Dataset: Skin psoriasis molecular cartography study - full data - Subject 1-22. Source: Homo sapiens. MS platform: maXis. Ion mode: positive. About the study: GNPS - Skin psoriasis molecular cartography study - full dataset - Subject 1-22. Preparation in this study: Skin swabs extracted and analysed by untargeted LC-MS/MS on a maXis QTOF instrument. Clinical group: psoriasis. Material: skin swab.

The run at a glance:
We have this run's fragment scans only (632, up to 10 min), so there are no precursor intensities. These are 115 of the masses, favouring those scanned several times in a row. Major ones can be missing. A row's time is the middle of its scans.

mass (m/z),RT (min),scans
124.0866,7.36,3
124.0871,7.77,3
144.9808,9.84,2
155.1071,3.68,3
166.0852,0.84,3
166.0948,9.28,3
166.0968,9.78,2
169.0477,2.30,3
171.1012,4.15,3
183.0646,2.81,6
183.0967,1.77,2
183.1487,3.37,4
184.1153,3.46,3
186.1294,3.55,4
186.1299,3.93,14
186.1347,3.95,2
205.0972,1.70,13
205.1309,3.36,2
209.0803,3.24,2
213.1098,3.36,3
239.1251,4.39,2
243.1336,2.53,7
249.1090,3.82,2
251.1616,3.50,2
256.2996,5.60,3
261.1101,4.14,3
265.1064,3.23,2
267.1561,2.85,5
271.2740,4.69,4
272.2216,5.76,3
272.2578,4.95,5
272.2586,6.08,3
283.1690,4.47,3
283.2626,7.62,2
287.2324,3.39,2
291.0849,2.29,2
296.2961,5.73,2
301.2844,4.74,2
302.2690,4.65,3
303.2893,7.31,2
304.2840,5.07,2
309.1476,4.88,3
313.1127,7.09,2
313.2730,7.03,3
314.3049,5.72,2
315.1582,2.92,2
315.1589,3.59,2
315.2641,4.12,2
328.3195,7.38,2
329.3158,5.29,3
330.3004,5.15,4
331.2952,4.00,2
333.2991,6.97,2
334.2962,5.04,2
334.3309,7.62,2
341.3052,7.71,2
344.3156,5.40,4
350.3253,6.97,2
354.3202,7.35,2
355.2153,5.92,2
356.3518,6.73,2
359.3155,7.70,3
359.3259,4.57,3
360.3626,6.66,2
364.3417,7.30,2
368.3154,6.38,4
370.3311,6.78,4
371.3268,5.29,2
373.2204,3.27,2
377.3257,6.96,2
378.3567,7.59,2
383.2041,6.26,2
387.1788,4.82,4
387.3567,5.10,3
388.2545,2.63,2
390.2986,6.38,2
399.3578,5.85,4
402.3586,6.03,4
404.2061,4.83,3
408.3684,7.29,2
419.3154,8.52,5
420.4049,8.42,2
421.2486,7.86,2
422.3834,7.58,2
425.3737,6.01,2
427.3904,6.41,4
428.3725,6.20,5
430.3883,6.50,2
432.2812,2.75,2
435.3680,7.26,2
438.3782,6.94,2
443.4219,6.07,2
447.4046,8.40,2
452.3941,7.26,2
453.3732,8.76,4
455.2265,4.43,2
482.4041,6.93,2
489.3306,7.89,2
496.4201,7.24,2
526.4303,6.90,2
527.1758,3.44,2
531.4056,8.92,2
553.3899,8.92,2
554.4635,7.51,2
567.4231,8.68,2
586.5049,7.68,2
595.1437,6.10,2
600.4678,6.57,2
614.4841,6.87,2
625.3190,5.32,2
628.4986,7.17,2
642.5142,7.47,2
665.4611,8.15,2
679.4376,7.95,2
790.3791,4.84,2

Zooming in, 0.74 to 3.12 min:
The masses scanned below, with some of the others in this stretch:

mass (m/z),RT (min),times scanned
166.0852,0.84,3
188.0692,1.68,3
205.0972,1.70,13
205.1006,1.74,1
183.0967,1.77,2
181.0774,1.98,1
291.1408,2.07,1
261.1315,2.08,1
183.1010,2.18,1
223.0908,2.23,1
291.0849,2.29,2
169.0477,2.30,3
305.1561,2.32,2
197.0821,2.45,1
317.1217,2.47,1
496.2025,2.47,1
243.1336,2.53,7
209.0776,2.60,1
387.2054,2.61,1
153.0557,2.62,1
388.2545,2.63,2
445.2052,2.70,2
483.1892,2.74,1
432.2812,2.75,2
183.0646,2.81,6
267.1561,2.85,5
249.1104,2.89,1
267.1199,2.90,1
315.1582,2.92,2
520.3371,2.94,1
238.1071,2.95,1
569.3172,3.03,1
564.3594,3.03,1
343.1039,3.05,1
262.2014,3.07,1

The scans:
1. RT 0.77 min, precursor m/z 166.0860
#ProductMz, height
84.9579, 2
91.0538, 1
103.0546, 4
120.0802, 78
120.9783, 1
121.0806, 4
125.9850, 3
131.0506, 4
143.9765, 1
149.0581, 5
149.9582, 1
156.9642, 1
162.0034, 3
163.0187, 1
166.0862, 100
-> Phenylalanine, NC(Cc1ccccc1)C(=O)O; C9H11NO2, [M+H]+. No standard was run. Class: Carboxylic acids and derivatives. This scan alone may not settle the call.
Peak formulas, by exact mass: 103.0546 C8H7+ (CH5NO2 lost) | 120.0802 C8H10N+ phenylalanine immonium | 166.0862 precursor
Possible structures for C9H11NO2 [M+H]+ (probability): Phenylalanine, NC(Cc1ccccc1)C(=O)O: 0.91 | something else: 0.09

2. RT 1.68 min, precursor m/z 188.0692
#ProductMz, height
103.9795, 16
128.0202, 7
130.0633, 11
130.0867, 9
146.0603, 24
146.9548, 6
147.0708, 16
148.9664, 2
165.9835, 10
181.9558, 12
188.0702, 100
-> Composition C11H10NO2+; not identified further. This scan alone may not settle the call.

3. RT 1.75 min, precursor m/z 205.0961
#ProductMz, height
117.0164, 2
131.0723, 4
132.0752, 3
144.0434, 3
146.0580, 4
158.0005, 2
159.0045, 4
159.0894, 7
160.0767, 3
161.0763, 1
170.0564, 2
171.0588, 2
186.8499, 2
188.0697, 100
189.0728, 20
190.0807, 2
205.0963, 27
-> [M+H]+ of C11H12N2O2, probably Tryptophan, NC(Cc1c[nH]c2ccccc12)C(=O)O. Class: Indoles and derivatives. This scan alone may not settle the call.
Peak formulas, by exact mass: 188.0697 C11H10NO2+ (NH3 lost) | 205.0963 precursor
Possible structures for C11H12N2O2 [M+H]+ (probability): Tryptophan, NC(Cc1c[nH]c2ccccc12)C(=O)O: 0.79 | something else: 0.21

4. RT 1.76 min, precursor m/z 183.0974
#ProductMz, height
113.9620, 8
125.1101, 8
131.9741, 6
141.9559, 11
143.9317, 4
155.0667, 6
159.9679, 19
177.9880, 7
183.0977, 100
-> Reads as inorganic or metal-containing ion.

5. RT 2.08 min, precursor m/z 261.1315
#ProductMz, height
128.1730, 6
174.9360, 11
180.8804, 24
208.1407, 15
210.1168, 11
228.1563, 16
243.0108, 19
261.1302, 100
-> Best ion formula, uncertain: C10H22NaO6+. Another ion of the same compound would help confirm this.

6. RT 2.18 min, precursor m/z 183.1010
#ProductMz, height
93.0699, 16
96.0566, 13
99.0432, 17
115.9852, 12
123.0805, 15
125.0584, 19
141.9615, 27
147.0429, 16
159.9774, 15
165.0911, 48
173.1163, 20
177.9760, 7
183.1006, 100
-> Likely formula C10H14O3 ([M+H]+, ion C10H15O3+).
Peak formulas, by exact mass: 93.0699 C7H9+ (C3H6O3 lost) | 99.0432 C5H7O2+ (C5H8O lost) | 123.0805 C8H11O+ (C2H4O2 lost) | 125.0584 C7H9O2+ (C3H6O lost) | 165.0911 C10H13O2+ (H2O lost) | 183.1006 precursor
Possible structures for C10H14O3 [M+H]+ (probability): 1,3,3-trimethyl-2-oxabicyclo[2.2.2]octane-5,8-dione, CC12CC(=O)C(C(=O)C1)C(C)(C)O2: 0.14 | spiro[1,3-dioxolane-2,5'-bicyclo[4.2.0]octane]-2'-one, O=C1CCC2(OCCO2)C2CCC12: 0.07 | 4-(2,8-dioxabicyclo[3.2.1]octan-1-yl)but-3-en-2-one, CC(=O)C=CC12CCC(CCO1)O2: 0.05 | something else: 0.74

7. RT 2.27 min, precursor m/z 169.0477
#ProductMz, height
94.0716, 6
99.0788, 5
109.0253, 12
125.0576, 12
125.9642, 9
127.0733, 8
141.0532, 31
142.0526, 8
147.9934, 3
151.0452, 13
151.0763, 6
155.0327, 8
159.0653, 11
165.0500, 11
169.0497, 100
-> Losses from the precursor: CO to 141.0532, CO2 to 125.0576.

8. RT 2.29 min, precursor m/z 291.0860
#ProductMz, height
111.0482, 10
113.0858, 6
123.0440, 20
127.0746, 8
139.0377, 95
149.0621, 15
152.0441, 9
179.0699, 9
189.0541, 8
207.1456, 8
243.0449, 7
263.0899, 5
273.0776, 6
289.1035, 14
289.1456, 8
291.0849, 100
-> Likely formula C15H14O6 ([M+H]+, ion C15H15O6+).
Peak formulas, by exact mass: 123.0440 C7H7O2+ | 127.0746 C7H11O2+ | 139.0377 C7H7O3+ | 179.0699 C10H11O3+ | 189.0541 C11H9O3+ | 263.0899 C14H15O5+ (CO lost) | 273.0776 C15H13O5+ (H2O lost) | 291.0849 precursor

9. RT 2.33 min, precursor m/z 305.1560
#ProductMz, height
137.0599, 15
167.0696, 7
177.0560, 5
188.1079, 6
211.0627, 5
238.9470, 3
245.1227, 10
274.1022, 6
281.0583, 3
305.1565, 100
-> Composition C12H26NaO7+; not identified further. Another ion of the same compound would help confirm this.

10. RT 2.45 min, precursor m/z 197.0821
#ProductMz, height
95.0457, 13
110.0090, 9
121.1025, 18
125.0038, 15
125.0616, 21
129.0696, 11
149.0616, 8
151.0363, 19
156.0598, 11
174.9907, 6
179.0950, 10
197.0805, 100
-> Composition C10H13O4+; not identified further. This scan alone may not settle the call.

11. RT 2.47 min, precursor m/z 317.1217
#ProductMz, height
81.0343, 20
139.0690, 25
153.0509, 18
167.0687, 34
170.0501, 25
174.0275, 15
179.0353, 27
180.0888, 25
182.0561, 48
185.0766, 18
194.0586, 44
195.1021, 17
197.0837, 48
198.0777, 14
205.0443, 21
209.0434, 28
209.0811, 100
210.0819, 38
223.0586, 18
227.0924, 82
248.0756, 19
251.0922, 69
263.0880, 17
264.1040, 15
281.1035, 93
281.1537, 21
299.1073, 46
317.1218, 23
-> Best ion formula, uncertain: C14H21O8+.

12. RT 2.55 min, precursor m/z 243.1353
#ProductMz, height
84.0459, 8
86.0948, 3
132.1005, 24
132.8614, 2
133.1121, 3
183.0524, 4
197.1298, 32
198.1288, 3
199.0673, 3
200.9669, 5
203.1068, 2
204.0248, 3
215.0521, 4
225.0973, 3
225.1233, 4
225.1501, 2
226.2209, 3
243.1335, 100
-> Composition C11H19N2O4+; not identified further. This scan alone may not settle the call.

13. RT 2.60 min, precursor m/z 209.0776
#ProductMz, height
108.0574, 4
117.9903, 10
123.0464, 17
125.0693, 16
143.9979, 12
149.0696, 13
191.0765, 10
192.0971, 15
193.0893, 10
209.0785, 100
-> Best ion formula, uncertain: C9H14NaO4+. This scan alone may not settle the call.

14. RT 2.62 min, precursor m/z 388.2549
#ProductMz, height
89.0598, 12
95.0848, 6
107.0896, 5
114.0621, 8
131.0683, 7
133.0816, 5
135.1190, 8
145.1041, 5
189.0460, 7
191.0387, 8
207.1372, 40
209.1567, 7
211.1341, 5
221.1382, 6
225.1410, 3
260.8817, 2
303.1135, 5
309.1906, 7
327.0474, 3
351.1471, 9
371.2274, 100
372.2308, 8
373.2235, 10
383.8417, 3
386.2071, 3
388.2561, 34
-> [M+NH4]+ of C16H34O9, probably Octaethylene glycol, OCCOCCOCCOCCOCCOCCOCCOCCO. Class: Organooxygen compounds. This scan alone may not settle the call.
Peak formulas, by exact mass: 89.0598 C4H9O2+ from *CCOCCO | 95.0848 C7H11+ | 207.1372 C13H19O2+ | 211.1341 C12H19O3+ | 309.1906 C14H29O7+ from *CCOCCOCCOCCOCCOCCOCCO | 371.2274 C16H35O9+ (NH3 lost) | 388.2561 precursor
Possible structures for C16H34O9 [M+NH4]+ (probability): Octaethylene glycol, OCCOCCOCCOCCOCCOCCOCCOCCO: 0.85 | something else: 0.15

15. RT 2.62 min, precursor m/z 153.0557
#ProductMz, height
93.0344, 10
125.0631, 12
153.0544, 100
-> Best ion formula, uncertain: C8H9O3+. This scan alone may not settle the call.

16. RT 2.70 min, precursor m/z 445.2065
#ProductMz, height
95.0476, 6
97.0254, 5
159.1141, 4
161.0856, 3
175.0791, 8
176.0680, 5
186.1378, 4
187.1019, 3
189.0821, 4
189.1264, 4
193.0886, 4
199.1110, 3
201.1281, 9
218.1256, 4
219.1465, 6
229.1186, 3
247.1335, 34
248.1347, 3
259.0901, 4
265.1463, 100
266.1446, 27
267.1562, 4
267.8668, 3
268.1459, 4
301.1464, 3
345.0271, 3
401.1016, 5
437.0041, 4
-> Composition C21H33O10+; not identified further. This scan alone may not settle the call. Some main peaks are unassigned, so the spectrum may be mixed.

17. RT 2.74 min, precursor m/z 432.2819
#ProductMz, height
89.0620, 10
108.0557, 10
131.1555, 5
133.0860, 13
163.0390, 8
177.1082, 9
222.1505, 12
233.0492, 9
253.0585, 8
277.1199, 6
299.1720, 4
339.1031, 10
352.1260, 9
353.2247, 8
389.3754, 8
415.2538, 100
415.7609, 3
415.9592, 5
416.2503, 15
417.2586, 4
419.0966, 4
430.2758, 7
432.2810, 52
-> [M+NH4]+ of C18H38O10, probably Nonaethylene glycol, OCCOCCOCCOCCOCCOCCOCCOCCOCCO. This scan alone may not settle the call.
Peak formulas, by exact mass: 133.0860 C6H13O3+ from *CCOCCOCCO | 163.0390 C9H7O3+ | 415.2538 C18H39O10+ (NH3 lost) | 416.2503 C17H38NO10+ (CH4 lost)
Possible structures for C18H38O10 [M+NH4]+ (probability): Nonaethylene glycol, OCCOCCOCCOCCOCCOCCOCCOCCOCCO: 0.77 | something else: 0.23

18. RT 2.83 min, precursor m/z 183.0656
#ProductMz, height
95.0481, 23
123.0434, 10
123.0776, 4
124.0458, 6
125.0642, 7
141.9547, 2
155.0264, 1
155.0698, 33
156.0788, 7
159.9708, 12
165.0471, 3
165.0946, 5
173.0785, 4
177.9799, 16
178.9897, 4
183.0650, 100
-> Composition C9H11O4+; not identified further. This scan alone may not settle the call.

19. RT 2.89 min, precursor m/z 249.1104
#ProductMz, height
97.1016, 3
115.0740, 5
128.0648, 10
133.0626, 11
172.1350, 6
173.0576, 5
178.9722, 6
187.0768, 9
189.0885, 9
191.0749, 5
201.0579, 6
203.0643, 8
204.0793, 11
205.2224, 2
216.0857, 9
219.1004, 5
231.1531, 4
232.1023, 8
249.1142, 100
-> Losses from the precursor: CH2O to 219.1004, C2H4O2 to 189.0885. By mass alone: 97.1016 C7H13+.

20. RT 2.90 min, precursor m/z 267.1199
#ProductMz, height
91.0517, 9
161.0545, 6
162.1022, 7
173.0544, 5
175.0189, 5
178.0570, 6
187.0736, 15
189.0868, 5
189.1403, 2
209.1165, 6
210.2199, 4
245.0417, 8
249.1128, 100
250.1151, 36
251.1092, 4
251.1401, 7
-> Best ion formula, uncertain: C12H20NaO5+.

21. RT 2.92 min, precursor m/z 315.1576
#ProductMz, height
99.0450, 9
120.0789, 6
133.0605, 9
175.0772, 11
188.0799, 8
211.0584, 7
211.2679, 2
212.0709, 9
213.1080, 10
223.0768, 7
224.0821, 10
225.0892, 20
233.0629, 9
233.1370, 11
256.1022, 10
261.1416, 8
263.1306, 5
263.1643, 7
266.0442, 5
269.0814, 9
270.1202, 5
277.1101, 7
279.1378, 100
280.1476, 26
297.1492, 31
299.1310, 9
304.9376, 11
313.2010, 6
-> Likely formula C19H22O4 ([M+H]+, ion C19H23O4+).
Peak formulas, by exact mass: 99.0450 C5H7O2+ | 225.0892 C15H13O2+ (C4H10O2 lost) | 279.1378 C19H19O2+ (2 H2O lost) | 280.1476 C19H20O2+• | 297.1492 C19H21O3+ (H2O lost)

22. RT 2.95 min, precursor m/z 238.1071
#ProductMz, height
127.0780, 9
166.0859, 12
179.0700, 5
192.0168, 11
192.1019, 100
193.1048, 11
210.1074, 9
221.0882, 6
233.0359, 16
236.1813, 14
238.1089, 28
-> Tentatively N-lactoyl-phenylalanine, CC(O)C(=O)NC(Cc1ccccc1)C(=O)O (C12H15NO4, [M+H]+). Class: Carboxylic acids and derivatives. This scan alone may not settle the call.
Peak formulas, by exact mass: 166.0859 C9H12NO2+ (C3H4O2 lost) | 179.0700 C10H11O3+ (C2H5NO lost) | 192.1019 C11H14NO2+ (CH2O2 lost) | 238.1089 precursor
Possible structures for C12H15NO4 [M+H]+ (probability): N-lactoyl-phenylalanine, CC(O)C(=O)NC(Cc1ccccc1)C(=O)O: 0.57 | 3-hydroxypropionyl phenylalanine, O=C(CCO)NC(Cc1ccccc1)C(=O)O: 0.06 | something else: 0.37

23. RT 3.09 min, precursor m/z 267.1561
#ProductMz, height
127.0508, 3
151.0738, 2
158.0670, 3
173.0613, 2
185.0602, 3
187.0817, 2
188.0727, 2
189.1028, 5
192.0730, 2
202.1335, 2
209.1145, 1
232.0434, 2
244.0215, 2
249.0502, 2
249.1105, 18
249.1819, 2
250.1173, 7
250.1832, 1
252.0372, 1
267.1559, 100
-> Best ion formula, uncertain: C13H24NaO4+. This scan alone may not settle the call.

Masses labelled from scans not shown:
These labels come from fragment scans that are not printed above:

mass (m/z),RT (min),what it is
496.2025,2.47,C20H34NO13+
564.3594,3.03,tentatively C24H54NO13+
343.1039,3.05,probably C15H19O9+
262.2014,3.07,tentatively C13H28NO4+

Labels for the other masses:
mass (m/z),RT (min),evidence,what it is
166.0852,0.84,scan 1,"likely Phenylalanine, C9H11NO2 [M+H]+"
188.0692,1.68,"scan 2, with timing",probably [M+H-NH3]+ of the molecule that gives 205.0972 (likely Tryptophan)
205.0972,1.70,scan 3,"likely Tryptophan, C11H12N2O2 [M+H]+"
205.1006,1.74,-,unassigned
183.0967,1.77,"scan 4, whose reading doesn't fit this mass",unassigned
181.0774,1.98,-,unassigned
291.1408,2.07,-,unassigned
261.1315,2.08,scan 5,tentatively C10H22NaO6+
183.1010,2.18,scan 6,probably C10H14O3 [M+H]+
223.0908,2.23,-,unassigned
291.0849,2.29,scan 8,probably C15H14O6 [M+H]+
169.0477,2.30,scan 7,unassigned
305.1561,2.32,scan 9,probably C12H26NaO7+
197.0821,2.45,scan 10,probably C10H13O4+
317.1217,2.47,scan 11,tentatively C14H21O8+
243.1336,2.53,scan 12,probably C11H19N2O4+
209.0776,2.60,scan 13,tentatively C9H14NaO4+
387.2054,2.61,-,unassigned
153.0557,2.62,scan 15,tentatively C8H9O3+
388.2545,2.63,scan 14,"likely Octaethylene glycol, C16H34O9 [M+NH4]+, usually a lab contaminant"
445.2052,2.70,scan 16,probably C21H33O10+ (the spectrum may be mixed)
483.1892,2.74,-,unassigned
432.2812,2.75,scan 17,"likely Nonaethylene glycol, C18H38O10 [M+NH4]+, usually a lab contaminant"
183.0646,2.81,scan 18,probably C9H11O4+
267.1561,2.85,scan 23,tentatively C13H24NaO4+
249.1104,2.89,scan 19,unassigned
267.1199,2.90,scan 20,tentatively C12H20NaO5+
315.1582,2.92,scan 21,probably C19H22O4 [M+H]+
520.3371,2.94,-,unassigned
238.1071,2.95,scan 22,"tentatively N-lactoyl-phenylalanine, C12H15NO4 [M+H]+"
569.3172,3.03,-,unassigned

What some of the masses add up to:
- At 1.70 min, 2 masses probably come from one molecule, likely Tryptophan (C11H12N2O2): 205.0972 [M+H]+ and 188.0692 [M+H-NH3]+.